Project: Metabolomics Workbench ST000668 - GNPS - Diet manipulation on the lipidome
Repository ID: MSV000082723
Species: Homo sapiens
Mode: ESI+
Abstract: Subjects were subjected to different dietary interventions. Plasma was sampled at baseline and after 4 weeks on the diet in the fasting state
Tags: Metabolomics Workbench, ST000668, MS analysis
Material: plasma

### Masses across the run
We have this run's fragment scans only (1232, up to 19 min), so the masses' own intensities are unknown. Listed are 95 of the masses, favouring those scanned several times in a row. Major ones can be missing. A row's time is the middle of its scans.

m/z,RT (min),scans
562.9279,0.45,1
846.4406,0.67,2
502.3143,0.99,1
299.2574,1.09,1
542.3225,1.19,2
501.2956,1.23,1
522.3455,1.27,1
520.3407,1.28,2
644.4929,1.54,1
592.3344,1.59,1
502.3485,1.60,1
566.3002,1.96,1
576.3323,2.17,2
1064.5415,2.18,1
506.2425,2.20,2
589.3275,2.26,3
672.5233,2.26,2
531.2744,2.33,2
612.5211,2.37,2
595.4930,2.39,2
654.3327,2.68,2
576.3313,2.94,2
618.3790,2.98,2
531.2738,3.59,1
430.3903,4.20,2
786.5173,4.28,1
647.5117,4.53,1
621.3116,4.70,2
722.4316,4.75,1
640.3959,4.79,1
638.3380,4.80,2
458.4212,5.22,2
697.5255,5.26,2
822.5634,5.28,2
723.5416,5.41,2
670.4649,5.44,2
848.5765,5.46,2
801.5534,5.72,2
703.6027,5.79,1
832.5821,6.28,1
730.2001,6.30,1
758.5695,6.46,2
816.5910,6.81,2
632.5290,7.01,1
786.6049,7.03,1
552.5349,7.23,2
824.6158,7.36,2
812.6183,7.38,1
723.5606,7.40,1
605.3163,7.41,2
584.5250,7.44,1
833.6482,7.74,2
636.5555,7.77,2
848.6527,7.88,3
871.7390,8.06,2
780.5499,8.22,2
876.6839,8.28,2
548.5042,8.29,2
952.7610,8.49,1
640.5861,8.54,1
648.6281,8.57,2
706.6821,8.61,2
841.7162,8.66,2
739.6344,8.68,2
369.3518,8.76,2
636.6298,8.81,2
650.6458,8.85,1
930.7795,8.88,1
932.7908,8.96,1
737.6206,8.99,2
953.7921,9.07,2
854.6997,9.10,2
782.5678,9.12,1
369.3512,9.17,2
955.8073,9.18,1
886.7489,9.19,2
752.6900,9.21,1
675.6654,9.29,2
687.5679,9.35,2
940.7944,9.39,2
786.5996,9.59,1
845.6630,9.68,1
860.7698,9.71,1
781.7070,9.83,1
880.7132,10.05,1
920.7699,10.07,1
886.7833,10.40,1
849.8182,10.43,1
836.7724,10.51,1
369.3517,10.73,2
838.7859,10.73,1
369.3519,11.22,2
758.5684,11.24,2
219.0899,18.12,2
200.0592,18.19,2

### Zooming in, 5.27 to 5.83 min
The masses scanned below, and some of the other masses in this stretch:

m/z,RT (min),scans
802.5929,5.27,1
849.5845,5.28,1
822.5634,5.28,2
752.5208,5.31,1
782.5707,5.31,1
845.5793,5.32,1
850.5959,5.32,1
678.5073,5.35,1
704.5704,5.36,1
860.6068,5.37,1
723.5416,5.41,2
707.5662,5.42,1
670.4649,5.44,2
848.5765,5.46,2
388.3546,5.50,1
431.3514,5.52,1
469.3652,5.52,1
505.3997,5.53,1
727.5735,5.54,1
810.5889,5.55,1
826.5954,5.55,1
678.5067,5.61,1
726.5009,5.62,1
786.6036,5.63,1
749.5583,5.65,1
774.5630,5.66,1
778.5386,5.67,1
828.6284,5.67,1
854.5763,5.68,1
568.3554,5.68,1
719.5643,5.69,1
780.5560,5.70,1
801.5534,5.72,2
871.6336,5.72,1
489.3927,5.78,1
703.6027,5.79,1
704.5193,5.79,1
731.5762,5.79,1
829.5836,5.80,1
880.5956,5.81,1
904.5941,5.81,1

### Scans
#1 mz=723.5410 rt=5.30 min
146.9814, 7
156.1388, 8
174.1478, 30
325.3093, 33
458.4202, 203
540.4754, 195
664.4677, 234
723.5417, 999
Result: Fragments: 664.4677 C36H68NNaO6P+, 325.3093 C21H41O2+, 174.1478 C9H20NO2+. A weak lead: SM 34:2;O2, C39H77N2O6P, [M+Na]+.

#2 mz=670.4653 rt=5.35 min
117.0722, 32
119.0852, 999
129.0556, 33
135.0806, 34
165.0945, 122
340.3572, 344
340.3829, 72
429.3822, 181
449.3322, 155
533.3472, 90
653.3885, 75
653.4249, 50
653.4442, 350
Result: Best ion formula, uncertain: C40H64NO7+. This scan alone may not settle the call.

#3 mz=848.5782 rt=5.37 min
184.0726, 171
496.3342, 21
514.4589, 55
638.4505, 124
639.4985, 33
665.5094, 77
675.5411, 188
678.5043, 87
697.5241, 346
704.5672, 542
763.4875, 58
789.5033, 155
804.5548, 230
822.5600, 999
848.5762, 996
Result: A weak lead: PC 38:4;O, C46H84NO9P, [M+Na]+. This scan alone may not settle the call.

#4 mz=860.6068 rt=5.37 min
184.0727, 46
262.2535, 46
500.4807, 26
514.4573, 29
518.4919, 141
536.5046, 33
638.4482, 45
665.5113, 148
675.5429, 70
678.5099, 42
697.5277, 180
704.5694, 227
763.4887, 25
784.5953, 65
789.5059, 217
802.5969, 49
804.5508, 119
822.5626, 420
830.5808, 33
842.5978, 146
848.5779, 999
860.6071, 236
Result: Best ion formula, uncertain: C46H86NO13+. Much of the strong signal is not assigned to this ion.

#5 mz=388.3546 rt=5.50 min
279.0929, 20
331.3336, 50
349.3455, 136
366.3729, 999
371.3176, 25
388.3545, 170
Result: Ion formula C24H47NNaO+; adduct and structure open. This ion alone may not settle the call. Much of the strong signal is not assigned to this ion.

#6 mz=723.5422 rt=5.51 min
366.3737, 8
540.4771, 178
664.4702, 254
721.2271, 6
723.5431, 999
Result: A weak lead: SM 34:2;O2, C39H77N2O6P, [M+Na]+.

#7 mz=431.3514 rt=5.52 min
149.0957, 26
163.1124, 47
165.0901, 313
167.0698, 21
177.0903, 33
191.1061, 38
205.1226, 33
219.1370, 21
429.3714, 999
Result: Best ion formula, uncertain: C28H47O3+. This scan alone may not settle the call. Much of the strong signal is not assigned to this ion.

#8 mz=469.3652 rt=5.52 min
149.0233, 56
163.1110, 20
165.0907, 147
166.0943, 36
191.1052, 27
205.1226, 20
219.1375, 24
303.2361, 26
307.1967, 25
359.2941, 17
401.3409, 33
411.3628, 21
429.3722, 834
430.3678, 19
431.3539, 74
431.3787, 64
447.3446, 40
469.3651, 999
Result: Fragments: 431.3539 C28H47O3+, 165.0907 C10H13O2+. Likely formula C29H50O3 ([M+Na]+, ion C29H50NaO3+).
Ranked candidates for C29H50O3 [M+Na]+: 0.15 Cc1c(O)c(C)c2c(c1CO)OC(C)(CCCC(C)CCCC(C)CCCC(C)C)CC2 | 0.10 13-hydroxy-alpha-tocopherol, Cc1c(C)c2c(c(C)c1O)CCC(C)(CCCC(C)CCCC(C)CCCC(C)CO)O2 | 0.09 Tocopherylquinone, CC1=C(C)C(=O)C(CCC(C)(O)CCCC(C)CCCC(C)CCCC(C)C)=C(C)C1=O | 0.07 Cc1c(C)c2c(c(C)c1O)CCC(C)(CCCC(C)CCCC(C)CCCC(C)(C)O)O2 | 0.59 none of these

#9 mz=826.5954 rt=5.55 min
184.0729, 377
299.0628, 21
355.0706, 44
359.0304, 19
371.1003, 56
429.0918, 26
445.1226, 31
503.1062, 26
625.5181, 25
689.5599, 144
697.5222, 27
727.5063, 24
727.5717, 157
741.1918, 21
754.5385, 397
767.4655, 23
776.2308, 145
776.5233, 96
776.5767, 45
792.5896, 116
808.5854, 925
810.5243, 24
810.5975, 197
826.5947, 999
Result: Assigned product ions: 808.5854 C46H83NO8P+, 776.5767 C42H83NO9P+, 754.5385 C42H77NO8P+, 184.0729 C5H15NO4P+. Best ion formula, uncertain: C46H85NO9P+.

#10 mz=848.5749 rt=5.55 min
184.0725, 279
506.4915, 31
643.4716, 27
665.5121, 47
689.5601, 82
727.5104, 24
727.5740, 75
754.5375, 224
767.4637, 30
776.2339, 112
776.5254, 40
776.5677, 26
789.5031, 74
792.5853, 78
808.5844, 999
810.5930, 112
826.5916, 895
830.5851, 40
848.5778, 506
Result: A weak lead: PC 38:4;O, C46H84NO9P, [M+Na]+. This scan alone may not settle the call.

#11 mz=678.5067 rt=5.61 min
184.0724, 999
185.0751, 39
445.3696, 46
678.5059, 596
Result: [M+H]+ of PC 28:0, C36H72NO8P (rule-based lipid annotation).

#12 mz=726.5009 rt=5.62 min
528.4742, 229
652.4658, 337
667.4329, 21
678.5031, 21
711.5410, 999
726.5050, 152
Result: Best ion formula, uncertain: C38H74NNaO8P+. This ion alone may not settle the call. Much of the strong signal is not assigned to this ion.

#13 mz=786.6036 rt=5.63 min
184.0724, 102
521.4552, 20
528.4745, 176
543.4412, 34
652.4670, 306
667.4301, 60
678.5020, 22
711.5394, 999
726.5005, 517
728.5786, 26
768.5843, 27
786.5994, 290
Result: Assigned ions: 528.4745 C35H62NO2+, 184.0724 C5H15NO4P+. Best ion formula, uncertain: C44H85NO8P+.

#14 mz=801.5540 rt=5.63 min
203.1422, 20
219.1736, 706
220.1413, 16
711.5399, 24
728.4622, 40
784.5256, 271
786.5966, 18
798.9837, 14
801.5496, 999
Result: Peaks explained: 784.5256 C48H70N3O6+, 728.4622 C44H62N3O6+, 219.1736 C15H23O+. Tentatively Irganox 3114, CC(C)(C)c1cc(Cn2c(=O)n(Cc3cc(C(C)(C)C)c(O)c(C(C)(C)C)c3)c(=O)n(Cc3cc(C(C)(C)C)c(O)c(C(C)(C)C)c3)c2=O)cc(C(C)(C)C)c1O (C48H69N3O6, [M+NH4]+). Class: Benzene and substituted derivatives.
Ranked candidates for C48H69N3O6 [M+NH4]+: 0.66 Irganox 3114, CC(C)(C)c1cc(Cn2c(=O)n(Cc3cc(C(C)(C)C)c(O)c(C(C)(C)C)c3)c(=O)n(Cc3cc(C(C)(C)C)c(O)c(C(C)(C)C)c3)c2=O)cc(C(C)(C)C)c1O | 0.34 none of these

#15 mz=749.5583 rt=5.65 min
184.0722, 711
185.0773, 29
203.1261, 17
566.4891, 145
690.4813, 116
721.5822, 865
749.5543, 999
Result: Assigned product ions: 690.4813 C40H69NO6P+, 184.0722 C5H15NO4P+. Best ion formula, uncertain: C43H78N2O6P+.

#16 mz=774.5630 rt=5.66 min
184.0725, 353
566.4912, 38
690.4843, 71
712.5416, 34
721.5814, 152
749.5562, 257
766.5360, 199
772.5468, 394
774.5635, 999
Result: Best ion formula, uncertain: C42H81NO9P+.

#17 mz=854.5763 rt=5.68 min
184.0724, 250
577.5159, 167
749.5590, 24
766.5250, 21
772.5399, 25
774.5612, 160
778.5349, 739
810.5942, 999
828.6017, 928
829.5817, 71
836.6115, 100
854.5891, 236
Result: Best ion formula, uncertain: C43H85NO13P+. This scan alone may not settle the call.

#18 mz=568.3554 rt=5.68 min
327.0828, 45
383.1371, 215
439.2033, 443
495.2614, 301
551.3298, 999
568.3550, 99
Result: Assigned product ions: 551.3298 C34H48O4P+, 495.2614 C30H40O4P+, 439.2033 C26H32O4P+. Likely formula C34H47O4P ([M+NH4]+, ion C34H51NO4P+).
Ranked candidates for C34H47O4P [M+NH4]+: 0.22 bis(2,4-ditert-butylphenyl) phenyl phosphate, CC(C)(C)c1ccc(OP(=O)(Oc2ccccc2)Oc2ccc(C(C)(C)C)cc2C(C)(C)C)c(C(C)(C)C)c1 | 0.12 CC(C)(C)c1ccc(OP(=O)(Oc2ccc(C(C)(C)C)cc2)Oc2ccc(C(C)(C)C)cc2C(C)(C)C)cc1 (in silico) | 0.66 none of these

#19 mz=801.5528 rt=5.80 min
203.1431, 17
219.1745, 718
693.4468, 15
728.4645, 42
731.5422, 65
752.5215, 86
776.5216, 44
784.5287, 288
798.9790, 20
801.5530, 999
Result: Assigned product ions: 784.5287 C48H70N3O6+, 731.5422 C45H71N4O4+, 219.1745 C15H23O+. Tentatively Irganox 3114, CC(C)(C)c1cc(Cn2c(=O)n(Cc3cc(C(C)(C)C)c(O)c(C(C)(C)C)c3)c(=O)n(Cc3cc(C(C)(C)C)c(O)c(C(C)(C)C)c3)c2=O)cc(C(C)(C)C)c1O (C48H69N3O6, [M+NH4]+). Class: Benzene and substituted derivatives.
Ranked candidates for C48H69N3O6 [M+NH4]+: 0.64 Irganox 3114, CC(C)(C)c1cc(Cn2c(=O)n(Cc3cc(C(C)(C)C)c(O)c(C(C)(C)C)c3)c(=O)n(Cc3cc(C(C)(C)C)c(O)c(C(C)(C)C)c3)c2=O)cc(C(C)(C)C)c1O | 0.36 none of these

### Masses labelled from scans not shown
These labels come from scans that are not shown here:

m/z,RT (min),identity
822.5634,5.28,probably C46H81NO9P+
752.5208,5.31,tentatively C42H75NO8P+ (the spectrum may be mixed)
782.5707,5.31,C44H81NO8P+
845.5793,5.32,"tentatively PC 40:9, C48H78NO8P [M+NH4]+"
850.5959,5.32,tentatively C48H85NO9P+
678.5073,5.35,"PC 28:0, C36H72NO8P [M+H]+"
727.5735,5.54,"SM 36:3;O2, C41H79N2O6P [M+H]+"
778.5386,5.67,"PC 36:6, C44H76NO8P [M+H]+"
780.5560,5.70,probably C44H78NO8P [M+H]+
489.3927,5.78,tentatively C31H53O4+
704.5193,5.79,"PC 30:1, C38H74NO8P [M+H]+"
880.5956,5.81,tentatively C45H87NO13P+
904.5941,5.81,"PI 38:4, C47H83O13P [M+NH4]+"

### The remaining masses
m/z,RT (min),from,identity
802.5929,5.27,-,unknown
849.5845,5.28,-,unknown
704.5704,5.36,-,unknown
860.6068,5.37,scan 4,tentatively C46H86NO13+ (the spectrum may be mixed)
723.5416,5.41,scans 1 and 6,"tentatively SM 34:2;O2, C39H77N2O6P [M+Na]+"
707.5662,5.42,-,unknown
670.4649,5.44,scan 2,tentatively C40H64NO7+
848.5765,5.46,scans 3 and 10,"tentatively PC 38:4;O, C46H84NO9P [M+Na]+"
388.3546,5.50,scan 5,probably C24H47NNaO+ (the spectrum may be mixed)
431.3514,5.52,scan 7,tentatively C28H47O3+ (the spectrum may be mixed)
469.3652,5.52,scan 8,probably C29H50O3 [M+Na]+
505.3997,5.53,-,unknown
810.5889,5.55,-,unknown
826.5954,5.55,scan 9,tentatively C46H85NO9P+
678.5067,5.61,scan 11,"PC 28:0, C36H72NO8P [M+H]+"
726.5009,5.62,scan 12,tentatively C38H74NNaO8P+ (the spectrum may be mixed)
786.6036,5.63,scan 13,tentatively C44H85NO8P+
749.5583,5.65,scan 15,tentatively C43H78N2O6P+
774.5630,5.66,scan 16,tentatively C42H81NO9P+
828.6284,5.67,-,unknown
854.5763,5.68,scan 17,tentatively C43H85NO13P+
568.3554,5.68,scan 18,probably C34H47O4P [M+NH4]+
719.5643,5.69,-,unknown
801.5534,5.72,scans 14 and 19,"tentatively Irganox 3114, C48H69N3O6 [M+NH4]+, usually a lab contaminant"
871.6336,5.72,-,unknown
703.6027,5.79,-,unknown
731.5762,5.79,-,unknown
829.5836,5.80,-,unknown